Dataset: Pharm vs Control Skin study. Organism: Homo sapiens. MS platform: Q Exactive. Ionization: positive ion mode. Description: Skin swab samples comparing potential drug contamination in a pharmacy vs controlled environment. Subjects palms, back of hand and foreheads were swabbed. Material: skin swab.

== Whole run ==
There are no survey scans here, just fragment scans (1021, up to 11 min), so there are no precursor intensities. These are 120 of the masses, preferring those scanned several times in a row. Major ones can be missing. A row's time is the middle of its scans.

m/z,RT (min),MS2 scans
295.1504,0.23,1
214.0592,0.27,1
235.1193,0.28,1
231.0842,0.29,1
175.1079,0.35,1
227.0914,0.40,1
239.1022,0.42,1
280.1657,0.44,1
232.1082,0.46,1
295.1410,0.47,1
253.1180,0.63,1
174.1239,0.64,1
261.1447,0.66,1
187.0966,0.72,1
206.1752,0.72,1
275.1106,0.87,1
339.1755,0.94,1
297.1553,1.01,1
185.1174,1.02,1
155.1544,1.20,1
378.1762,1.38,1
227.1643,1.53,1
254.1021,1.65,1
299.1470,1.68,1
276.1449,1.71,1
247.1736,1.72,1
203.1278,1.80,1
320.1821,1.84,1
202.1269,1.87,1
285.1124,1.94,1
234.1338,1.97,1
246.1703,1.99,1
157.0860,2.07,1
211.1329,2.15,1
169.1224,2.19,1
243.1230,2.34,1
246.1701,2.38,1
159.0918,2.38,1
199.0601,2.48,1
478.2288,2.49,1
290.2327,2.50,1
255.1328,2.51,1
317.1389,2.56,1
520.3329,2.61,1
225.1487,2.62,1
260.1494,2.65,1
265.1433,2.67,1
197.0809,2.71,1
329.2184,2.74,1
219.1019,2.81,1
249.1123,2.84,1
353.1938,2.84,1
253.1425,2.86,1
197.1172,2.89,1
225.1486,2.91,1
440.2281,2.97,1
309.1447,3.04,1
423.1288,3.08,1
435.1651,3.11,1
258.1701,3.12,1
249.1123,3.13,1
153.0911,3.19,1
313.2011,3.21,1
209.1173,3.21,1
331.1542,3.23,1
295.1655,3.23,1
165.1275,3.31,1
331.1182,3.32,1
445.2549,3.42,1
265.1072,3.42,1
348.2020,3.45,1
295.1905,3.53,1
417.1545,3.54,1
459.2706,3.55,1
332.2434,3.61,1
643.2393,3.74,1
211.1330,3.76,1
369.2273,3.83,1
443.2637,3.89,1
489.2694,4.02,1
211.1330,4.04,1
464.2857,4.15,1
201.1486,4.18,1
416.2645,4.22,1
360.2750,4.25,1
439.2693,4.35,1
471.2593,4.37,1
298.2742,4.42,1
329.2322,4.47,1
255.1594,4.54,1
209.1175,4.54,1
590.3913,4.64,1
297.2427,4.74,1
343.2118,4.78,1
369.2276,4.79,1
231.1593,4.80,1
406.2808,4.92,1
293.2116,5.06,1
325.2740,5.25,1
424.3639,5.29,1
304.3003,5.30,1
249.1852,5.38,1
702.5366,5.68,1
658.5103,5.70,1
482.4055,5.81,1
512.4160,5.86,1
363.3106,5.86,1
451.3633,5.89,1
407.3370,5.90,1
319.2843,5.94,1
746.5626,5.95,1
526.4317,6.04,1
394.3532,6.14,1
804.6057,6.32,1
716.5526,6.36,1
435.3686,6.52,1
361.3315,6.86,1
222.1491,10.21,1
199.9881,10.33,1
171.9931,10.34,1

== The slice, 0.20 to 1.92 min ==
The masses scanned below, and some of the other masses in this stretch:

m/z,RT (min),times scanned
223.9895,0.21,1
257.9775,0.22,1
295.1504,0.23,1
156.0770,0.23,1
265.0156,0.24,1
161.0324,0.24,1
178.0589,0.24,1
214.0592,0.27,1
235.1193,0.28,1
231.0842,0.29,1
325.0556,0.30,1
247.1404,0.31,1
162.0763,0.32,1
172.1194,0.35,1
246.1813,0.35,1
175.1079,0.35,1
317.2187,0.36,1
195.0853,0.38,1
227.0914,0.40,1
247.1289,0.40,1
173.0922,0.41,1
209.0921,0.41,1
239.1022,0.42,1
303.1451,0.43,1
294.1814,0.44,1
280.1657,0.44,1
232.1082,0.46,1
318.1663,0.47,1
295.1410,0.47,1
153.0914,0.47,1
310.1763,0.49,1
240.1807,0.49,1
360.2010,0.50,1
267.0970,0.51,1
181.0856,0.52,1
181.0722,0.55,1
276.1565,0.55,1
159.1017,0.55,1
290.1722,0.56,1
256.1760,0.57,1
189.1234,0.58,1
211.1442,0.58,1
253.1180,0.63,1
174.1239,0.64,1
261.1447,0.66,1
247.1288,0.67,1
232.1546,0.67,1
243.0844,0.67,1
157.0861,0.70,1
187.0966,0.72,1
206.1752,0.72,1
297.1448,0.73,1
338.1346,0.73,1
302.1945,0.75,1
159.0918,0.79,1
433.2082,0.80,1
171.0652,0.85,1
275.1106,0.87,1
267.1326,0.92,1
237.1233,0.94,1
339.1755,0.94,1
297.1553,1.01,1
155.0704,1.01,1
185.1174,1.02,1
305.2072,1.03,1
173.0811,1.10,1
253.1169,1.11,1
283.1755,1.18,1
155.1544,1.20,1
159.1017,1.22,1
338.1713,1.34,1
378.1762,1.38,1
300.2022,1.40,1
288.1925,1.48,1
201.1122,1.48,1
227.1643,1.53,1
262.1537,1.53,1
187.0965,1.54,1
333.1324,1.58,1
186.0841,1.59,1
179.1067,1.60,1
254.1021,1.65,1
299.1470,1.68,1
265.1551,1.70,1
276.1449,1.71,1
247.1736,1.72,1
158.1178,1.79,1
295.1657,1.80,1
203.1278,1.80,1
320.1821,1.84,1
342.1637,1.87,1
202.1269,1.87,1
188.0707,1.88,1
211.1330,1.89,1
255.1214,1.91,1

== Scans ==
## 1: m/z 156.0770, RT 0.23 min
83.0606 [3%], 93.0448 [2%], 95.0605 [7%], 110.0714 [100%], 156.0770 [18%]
[M+H]+ of C6H9N3O2: histidine, NC(Cc1c[nH]cn1)C(=O)O. Estimated probability 0.91.
Candidates for C6H9N3O2 [M+H]+, with the chance of each:
  histidine, NC(Cc1c[nH]cn1)C(=O)O 0.91
  none of these 0.09

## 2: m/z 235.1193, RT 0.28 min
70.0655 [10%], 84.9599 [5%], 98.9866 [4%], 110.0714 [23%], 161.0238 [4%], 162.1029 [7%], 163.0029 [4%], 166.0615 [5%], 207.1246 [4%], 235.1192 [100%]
Assigned product ions: 207.1246 C10H15N4O+, 166.0615 C7H8N3O2+, 162.1029 C9H12N3+, 110.0714 C5H8N3+, 70.0655 C4H8N+. [M+H]+ of C11H14N4O2: Cyclo(his-pro), O=C1C(Cc2cnc[nH]2)N=C(O)C2CCCN12. Estimated probability 1.00.
Candidates for C11H14N4O2 [M+H]+, with the chance of each:
  Cyclo(his-pro), O=C1C(Cc2cnc[nH]2)N=C(O)C2CCCN12 1.00
  none of these 0.00

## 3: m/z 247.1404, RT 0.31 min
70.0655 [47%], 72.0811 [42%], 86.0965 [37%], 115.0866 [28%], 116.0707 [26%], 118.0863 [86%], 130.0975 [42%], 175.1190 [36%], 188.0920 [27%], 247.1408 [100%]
Likely formula C9H18N4O4 ([M+H]+, ion C9H19N4O4+). Estimated probability 0.91. Class: Carboxylic acids and derivatives.
Candidates for C9H18N4O4 [M+H]+, with the chance of each:
  CC(O)C(=O)NC(CCCNC(=N)N)C(=O)O (in silico) 0.13
  none of these 0.87

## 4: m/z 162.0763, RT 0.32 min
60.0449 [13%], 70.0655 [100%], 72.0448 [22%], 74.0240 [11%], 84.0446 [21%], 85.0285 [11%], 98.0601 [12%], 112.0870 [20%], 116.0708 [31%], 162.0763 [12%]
The ion is C6H12NO4+. Estimated probability 1.00.
Candidates for C6H13NO5 [M+H-H2O]+, with the chance of each:
  3-amino-3-deoxy-glucopyranose, NC1C(O)C(O)OC(CO)C1O 0.14
  2-amino-6-(hydroxymethyl)oxane-3,4,5-triol, NC1OC(CO)C(O)C(O)C1O 0.08
  4-deoxy-4-amino-beta-glucose, NC1C(CO)OC(O)C(O)C1O 0.03
  Glucosamine, NC1C(O)OC(CO)C(O)C1O 0.03
  none of these 0.72

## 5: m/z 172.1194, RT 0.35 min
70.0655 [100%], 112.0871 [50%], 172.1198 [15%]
The ion is C6H14N5O+. Estimated probability 0.98.

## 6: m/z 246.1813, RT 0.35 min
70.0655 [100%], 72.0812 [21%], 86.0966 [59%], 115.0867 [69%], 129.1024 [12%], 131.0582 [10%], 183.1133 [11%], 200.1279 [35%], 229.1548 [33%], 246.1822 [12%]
Likely formula C11H23N3O3 ([M+H]+, ion C11H24N3O3+). Estimated probability 0.97.
Candidates for C11H23N3O3 [M+H]+, with the chance of each:
  2-[[(2R)-2,5-diaminopentanoyl]amino]-4-methylpentanoic acid, CC(C)CC(NC(=O)C(N)CCCN)C(=O)O (in silico) 0.12
  2-[[(2S)-2,5-diaminopentanoyl]amino]-3-methylpentanoic acid, CCC(C)C(NC(=O)C(N)CCCN)C(=O)O (in silico) 0.07
  none of these 0.81

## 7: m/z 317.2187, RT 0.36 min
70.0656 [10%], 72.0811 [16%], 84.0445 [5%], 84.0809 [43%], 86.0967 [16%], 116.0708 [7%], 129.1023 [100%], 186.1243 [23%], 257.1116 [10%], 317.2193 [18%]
Likely formula C14H28N4O4 ([M+H]+, ion C14H29N4O4+). Estimated probability 0.98.
Candidates for C14H28N4O4 [M+H]+, with the chance of each:
  Gly-Lys-Leu, CC(C)CC(NC(=O)C(CCCCN)NC(=O)CN)C(=O)O 0.06
  Gly-Lys-Ile, CCC(C)C(NC(=O)C(CCCCN)NC(=O)CN)C(=O)O 0.04
  none of these 0.90

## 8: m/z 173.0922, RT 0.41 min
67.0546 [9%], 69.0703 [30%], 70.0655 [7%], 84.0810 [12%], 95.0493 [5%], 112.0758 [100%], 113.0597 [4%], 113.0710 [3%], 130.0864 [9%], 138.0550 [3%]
Likely formula C7H12N2O3 ([M+H]+, ion C7H13N2O3+). Estimated probability 0.73.

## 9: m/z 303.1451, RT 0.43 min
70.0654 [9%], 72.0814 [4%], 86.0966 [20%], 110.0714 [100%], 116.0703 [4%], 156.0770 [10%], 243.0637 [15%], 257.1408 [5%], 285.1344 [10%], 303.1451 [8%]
Assigned product ions: 110.0714 C5H8N3+, 86.0966 C5H12N+. Likely formula C15H18N4O3 ([M+H]+, ion C15H19N4O3+). Estimated probability 0.96. Class: Carboxylic acids and derivatives.
Candidates for C15H18N4O3 [M+H]+, with the chance of each:
  Histidinyl-Phenylalanine, NC(Cc1cnc[nH]1)C(=O)NC(Cc1ccccc1)C(=O)O 0.17
  none of these 0.83

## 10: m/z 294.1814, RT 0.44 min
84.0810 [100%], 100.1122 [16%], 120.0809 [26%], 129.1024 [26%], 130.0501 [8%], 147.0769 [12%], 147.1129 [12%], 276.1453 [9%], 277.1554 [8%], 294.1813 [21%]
Fragments: 120.0809 C8H10N+, 84.0810 C5H10N+. Level 3: related to the [M+H]+ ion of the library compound, NCCCCC(NC(=O)Cc1ccccc1)C(=O)O, with +CH3N (+29.0265 Da). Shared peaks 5, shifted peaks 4. Ion C15H24N3O3+, neutral C15H23N3O3. The link is tentative.

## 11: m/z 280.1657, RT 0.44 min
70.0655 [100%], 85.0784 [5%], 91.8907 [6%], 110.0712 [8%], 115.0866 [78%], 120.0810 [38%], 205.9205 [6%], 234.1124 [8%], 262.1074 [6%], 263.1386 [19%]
Fragment formulas: 115.0866 C5H11N2O+, 70.0655 C4H8N+. Likely formula C14H21N3O3 ([M+H]+, ion C14H22N3O3+). Estimated probability 0.98.
Candidates for C14H21N3O3 [M+H]+, with the chance of each:
  2-[[(2R)-2,5-diaminopentanoyl]amino]-3-phenylpropanoic acid, NCCCC(N)C(=O)NC(Cc1ccccc1)C(=O)O (in silico) 0.16
  none of these 0.84

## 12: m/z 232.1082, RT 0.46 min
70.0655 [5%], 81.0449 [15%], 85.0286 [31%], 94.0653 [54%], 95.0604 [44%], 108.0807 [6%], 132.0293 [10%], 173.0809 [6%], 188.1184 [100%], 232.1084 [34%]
The ion is C12H14N3O2+. Estimated probability 0.98.

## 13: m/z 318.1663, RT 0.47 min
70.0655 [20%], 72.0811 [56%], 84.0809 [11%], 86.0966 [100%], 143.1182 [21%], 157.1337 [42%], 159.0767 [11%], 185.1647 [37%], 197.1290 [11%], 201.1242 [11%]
Likely formula C13H23N3O6 ([M+H]+, ion C13H24N3O6+). Estimated probability 0.95.

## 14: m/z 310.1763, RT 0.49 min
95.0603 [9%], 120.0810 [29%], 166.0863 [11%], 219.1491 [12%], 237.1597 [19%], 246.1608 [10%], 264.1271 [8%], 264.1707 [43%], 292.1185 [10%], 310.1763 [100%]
Assigned ions: 264.1707 C14H22N3O2+, 246.1608 C14H20N3O+, 237.1597 C13H21N2O2+, 219.1491 C13H19N2O+, 166.0863 C9H12NO2+, 120.0810 C8H10N+. Likely formula C15H23N3O4 ([M+H]+, ion C15H24N3O4+). Estimated probability 0.84. Class: Carboxylic acids and derivatives.

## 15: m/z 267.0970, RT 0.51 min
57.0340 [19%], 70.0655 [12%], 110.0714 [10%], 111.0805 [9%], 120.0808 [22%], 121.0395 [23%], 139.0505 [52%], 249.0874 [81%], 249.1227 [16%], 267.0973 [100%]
The ion is C12H15N2O5+. Estimated probability 0.97.

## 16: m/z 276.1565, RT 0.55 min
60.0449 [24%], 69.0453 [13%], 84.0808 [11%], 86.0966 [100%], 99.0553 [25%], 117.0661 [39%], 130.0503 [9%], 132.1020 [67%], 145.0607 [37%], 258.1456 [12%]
Likely formula C11H21N3O5 ([M+H]+, ion C11H22N3O5+). Estimated probability 0.98.
Candidates for C11H21N3O5 [M+H]+, with the chance of each:
  Gly-Ser-Leu, CC(C)CC(NC(=O)C(CO)NC(=O)CN)C(=O)O 0.41
  Gly-Ser-Ile, CCC(C)C(NC(=O)C(CO)NC(=O)CN)C(=O)O 0.06
  none of these 0.53

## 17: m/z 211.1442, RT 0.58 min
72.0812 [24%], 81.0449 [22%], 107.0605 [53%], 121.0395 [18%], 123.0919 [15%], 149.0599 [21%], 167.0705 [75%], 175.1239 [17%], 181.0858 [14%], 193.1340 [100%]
Likely formula C11H18N2O2 ([M+H]+, ion C11H19N2O2+). Estimated probability 0.91.

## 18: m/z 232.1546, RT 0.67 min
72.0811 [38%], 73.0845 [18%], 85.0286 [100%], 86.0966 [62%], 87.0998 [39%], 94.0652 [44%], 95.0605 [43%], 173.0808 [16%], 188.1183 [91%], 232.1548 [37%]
Level 3: CAR 4:0 | C11H21NO4 | [M+H]+.

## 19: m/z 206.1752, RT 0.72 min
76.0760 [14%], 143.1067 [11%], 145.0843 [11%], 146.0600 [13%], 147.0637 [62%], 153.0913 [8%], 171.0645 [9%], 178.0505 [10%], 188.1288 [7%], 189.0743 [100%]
Best ion formula, uncertain: C10H24NO3+. The call may need more than this one scan. Much of the strong signal is not assigned to this ion.

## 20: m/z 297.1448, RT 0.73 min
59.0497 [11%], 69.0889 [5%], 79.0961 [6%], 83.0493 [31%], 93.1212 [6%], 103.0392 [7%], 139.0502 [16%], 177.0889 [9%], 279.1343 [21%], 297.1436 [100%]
Likely formula C14H20N2O5 ([M+H]+, ion C14H21N2O5+). Estimated probability 0.78.

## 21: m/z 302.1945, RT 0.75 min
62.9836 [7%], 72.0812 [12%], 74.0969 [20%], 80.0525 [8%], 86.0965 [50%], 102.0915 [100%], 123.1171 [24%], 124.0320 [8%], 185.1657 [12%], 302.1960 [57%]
Assigned ions: 123.1171 C9H15+, 102.0915 C5H12NO+, 86.0965 C5H12N+, 74.0969 C4H12N+, 72.0812 C4H10N+. Best ion formula, uncertain: C15H28NO5+. Estimated probability 0.74.
Candidates for C15H27NO5 [M+H]+, with the chance of each:
  CC1(C)CC(OC(=O)CCC(=O)O)CC(C)(C)N1CCO 0.17
  CCON1C(C)(C)CC(OC(=O)CCC(=O)O)CC1(C)C 0.05
  none of these 0.78

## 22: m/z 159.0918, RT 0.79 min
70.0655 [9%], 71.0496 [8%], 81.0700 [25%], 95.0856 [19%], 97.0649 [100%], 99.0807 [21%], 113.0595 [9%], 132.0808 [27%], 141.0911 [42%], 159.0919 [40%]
Neutral losses: HCN to 132.0808. Assigned product ions: 132.0808 C9H10N+, 81.0700 C6H9+, 70.0655 C4H8N+. Best ion formula, uncertain: C10H11N2+. Much of the strong signal is not assigned to this ion.

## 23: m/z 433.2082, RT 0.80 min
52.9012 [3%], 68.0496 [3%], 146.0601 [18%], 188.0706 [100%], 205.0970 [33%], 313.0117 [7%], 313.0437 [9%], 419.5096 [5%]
Likely formula C21H28N4O6 ([M+H]+, ion C21H29N4O6+). Estimated probability 0.94.

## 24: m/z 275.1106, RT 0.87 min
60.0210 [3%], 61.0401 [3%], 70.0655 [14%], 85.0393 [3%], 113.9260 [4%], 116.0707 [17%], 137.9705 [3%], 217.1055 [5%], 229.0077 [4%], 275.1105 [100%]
Fragments with one fitting formula: 116.0707 C5H10NO2+, 85.0393 C3H5N2O+, 70.0655 C4H8N+. Often a marker: 70.0655 (proline immonium); isomers are possible. Formula: undetermined. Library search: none.

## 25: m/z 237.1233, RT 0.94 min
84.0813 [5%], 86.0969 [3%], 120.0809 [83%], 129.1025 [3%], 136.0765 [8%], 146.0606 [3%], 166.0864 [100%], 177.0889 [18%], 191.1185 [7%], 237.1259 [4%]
Fragments: 166.0864 C9H12NO2+, 136.0765 C8H10NO+, 120.0809 C8H10N+. Likely formula C12H16N2O3 ([M+H]+, ion C12H17N2O3+). Estimated probability 0.98.
Candidates for C12H16N2O3 [M+H]+, with the chance of each:
  Ala-phe, CC(N)C(=O)NC(Cc1ccccc1)C(=O)O 0.30
  none of these 0.70

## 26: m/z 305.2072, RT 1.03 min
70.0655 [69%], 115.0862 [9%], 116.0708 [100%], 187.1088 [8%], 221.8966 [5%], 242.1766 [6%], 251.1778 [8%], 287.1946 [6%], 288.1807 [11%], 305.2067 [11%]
Likely formula C14H28N2O5 ([M+H]+, ion C14H29N2O5+). Estimated probability 0.95. Class: Carboxylic acids and derivatives.
Candidates for C14H28N2O5 [M+H]+, with the chance of each:
  CC(O)CCCCC(O)CC(=O)NC(CCCN)C(=O)O (in silico) 0.08
  NCCCC(NC(=O)CC(O)CCCCCCO)C(=O)O (in silico) 0.08
  CCCCCC(O)C(O)CC(=O)NC(CCCN)C(=O)O (in silico) 0.03
  none of these 0.81

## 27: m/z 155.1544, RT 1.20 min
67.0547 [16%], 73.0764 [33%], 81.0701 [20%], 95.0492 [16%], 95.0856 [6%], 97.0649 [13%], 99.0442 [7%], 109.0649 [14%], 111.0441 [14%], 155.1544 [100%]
Best ion formula, uncertain: C9H19N2+. The call may need more than this one scan.

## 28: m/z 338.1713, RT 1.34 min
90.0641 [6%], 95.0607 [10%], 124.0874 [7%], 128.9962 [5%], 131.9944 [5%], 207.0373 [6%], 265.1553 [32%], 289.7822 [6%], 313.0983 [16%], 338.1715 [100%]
Fragments with one fitting formula: 124.0874 C6H10N3+, 95.0607 C5H7N2+. Formula: undetermined. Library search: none.

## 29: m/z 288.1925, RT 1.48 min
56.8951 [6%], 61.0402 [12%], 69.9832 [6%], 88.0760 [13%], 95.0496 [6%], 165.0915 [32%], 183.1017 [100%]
Fragments with one fitting formula: 165.0915 C10H13O2+, 95.0496 C6H7O+, 88.0760 C4H10NO+. Ranked ion formulas (unconfirmed): C13H26N3O4+ 0.10. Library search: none.

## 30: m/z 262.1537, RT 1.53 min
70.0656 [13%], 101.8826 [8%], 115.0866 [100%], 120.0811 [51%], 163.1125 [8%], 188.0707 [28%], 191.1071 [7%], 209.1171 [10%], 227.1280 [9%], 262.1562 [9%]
Fragments with one fitting formula: 120.0811 C8H10N+, 115.0866 C5H11N2O+, 70.0656 C4H8N+. Often a marker: 120.0811 (phenylalanine immonium); isomers are possible. Formula: undetermined. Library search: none.

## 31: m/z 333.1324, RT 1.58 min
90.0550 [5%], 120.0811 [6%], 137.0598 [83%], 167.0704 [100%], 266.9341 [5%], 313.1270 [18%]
The ion is C18H21O6+. Estimated probability 1.00.

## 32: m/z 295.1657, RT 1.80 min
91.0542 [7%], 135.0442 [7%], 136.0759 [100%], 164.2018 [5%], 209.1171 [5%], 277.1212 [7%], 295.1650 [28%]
Likely formula C15H22N2O4 ([M+H]+, ion C15H23N2O4+). Estimated probability 0.92.
Candidates for C15H22N2O4 [M+H]+, with the chance of each:
  H-Tyr-Leu-OH, CC(C)CC(NC(=O)C(N)Cc1ccc(O)cc1)C(=O)O 0.06
  H-Tyr-Ile-OH, CCC(C)C(NC(=O)C(N)Cc1ccc(O)cc1)C(=O)O 0.04
  none of these 0.90

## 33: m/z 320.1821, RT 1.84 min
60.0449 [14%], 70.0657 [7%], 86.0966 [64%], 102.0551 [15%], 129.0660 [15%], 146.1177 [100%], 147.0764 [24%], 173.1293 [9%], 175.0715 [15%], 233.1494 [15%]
Likely formula C13H25N3O6 ([M+H]+, ion C13H26N3O6+). Estimated probability 0.98.
Candidates for C13H25N3O6 [M+H]+, with the chance of each:
  COC(=O)C(CC(C)C)NC(=O)C(CO)NC(=O)C(N)CO (in silico) 0.19
  CCC(C)C(NC(=O)C(CO)NC(=O)C(N)CO)C(=O)OC (in silico) 0.03
  none of these 0.78

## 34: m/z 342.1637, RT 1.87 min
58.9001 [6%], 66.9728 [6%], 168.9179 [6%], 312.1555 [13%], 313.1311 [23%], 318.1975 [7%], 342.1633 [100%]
Elutes with scan 33, and together they fit one molecule, C13H25N3O6, as [M+H]+ there and [M+Na]+ here. So this ion is probably C13H25N3NaO6+.

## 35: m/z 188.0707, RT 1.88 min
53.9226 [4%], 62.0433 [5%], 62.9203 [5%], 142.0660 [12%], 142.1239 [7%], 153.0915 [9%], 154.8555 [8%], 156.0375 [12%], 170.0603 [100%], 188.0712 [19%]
Peaks explained: 170.0603 C11H8NO+, 142.0660 C10H8N+. The ion is C11H10NO2+. Estimated probability 1.00.

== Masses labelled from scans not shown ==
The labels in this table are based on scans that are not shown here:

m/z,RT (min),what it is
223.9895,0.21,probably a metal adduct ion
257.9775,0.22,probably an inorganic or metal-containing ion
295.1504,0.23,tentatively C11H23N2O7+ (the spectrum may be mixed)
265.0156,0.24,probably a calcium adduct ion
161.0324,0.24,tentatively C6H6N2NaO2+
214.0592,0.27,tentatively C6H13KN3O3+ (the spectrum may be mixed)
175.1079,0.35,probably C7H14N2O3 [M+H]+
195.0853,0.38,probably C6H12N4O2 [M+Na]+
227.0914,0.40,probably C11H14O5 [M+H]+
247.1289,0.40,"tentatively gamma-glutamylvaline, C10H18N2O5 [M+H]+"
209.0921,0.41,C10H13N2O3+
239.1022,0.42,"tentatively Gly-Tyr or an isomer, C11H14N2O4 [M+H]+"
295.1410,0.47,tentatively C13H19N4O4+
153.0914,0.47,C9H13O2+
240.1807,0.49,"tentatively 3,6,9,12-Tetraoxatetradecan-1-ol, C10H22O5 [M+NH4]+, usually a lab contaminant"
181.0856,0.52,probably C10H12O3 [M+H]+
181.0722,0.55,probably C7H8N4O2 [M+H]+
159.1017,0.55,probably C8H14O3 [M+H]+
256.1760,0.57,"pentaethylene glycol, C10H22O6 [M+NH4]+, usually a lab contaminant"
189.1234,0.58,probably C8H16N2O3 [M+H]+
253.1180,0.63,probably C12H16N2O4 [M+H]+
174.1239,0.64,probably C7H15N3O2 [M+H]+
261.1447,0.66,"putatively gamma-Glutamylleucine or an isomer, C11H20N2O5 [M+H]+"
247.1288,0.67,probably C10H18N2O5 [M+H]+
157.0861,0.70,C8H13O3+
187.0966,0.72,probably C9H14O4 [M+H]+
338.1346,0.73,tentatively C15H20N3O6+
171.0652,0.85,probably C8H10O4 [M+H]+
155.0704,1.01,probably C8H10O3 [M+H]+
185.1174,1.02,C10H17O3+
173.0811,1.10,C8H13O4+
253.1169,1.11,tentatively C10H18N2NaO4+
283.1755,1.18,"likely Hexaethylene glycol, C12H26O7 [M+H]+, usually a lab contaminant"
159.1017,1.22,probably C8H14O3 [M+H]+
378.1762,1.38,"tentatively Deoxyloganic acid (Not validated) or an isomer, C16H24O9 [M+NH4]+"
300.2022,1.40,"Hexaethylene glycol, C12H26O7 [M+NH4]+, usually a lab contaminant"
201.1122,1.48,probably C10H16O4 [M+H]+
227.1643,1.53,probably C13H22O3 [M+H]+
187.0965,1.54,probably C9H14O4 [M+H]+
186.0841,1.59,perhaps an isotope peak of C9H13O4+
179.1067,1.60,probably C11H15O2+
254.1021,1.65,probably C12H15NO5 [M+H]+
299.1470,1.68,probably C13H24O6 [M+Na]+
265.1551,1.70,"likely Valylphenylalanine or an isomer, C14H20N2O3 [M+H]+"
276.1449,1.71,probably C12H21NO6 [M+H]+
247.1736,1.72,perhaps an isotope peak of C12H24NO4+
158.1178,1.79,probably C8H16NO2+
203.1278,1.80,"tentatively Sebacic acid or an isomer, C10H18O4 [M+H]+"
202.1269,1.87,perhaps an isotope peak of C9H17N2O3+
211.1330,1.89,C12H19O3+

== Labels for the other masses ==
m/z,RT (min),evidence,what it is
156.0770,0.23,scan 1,"histidine, C6H9N3O2 [M+H]+"
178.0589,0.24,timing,probably [M+Na]+ of the molecule that gives 156.0770 (histidine)
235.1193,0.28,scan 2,"Cyclo(his-pro), C11H14N4O2 [M+H]+"
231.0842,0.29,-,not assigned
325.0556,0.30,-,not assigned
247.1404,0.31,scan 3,probably C9H18N4O4 [M+H]+
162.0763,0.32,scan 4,C6H12NO4+
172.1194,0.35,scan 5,C6H14N5O+
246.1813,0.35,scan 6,probably C11H23N3O3 [M+H]+
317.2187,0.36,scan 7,probably C14H28N4O4 [M+H]+
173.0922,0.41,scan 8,probably C7H12N2O3 [M+H]+
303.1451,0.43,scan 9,probably C15H18N4O3 [M+H]+
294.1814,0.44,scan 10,probably C15H23N3O3 [M+H]+
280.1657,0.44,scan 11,probably C14H21N3O3 [M+H]+
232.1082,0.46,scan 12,C12H14N3O2+
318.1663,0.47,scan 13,probably C13H23N3O6 [M+H]+
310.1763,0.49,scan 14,probably C15H23N3O4 [M+H]+
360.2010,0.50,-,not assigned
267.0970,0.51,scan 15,C12H15N2O5+
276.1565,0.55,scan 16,probably C11H21N3O5 [M+H]+
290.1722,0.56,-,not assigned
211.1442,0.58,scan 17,probably C11H18N2O2 [M+H]+
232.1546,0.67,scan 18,"CAR 4:0, C11H21NO4 [M+H]+"
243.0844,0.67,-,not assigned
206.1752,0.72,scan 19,tentatively C10H24NO3+ (the spectrum may be mixed)
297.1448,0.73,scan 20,probably C14H20N2O5 [M+H]+
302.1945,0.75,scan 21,tentatively C15H28NO5+
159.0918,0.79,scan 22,tentatively C10H11N2+ (the spectrum may be mixed)
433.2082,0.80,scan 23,probably C21H28N4O6 [M+H]+
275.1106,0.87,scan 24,not assigned
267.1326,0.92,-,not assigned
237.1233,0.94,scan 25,probably C12H16N2O3 [M+H]+
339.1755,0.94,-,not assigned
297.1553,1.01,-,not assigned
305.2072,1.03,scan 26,probably C14H28N2O5 [M+H]+
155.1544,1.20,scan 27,tentatively C9H19N2+
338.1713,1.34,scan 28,not assigned
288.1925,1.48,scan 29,not assigned
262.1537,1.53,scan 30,not assigned
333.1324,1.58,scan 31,C18H21O6+
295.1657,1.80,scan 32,probably C15H22N2O4 [M+H]+
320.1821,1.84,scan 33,probably C13H25N3O6 [M+H]+
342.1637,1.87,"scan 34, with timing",probably [M+Na]+ of the molecule that gives 320.1821 (C13H25N3O6)
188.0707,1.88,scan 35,C11H10NO2+
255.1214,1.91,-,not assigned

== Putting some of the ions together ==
- At 0.23 min, 2 masses probably come from one molecule, histidine (C6H9N3O2): 156.0770 [M+H]+ and 178.0589 [M+Na]+.
- At 1.84 min, 2 masses probably come from one molecule, C13H25N3O6: 320.1821 [M+H]+ and 342.1637 [M+Na]+.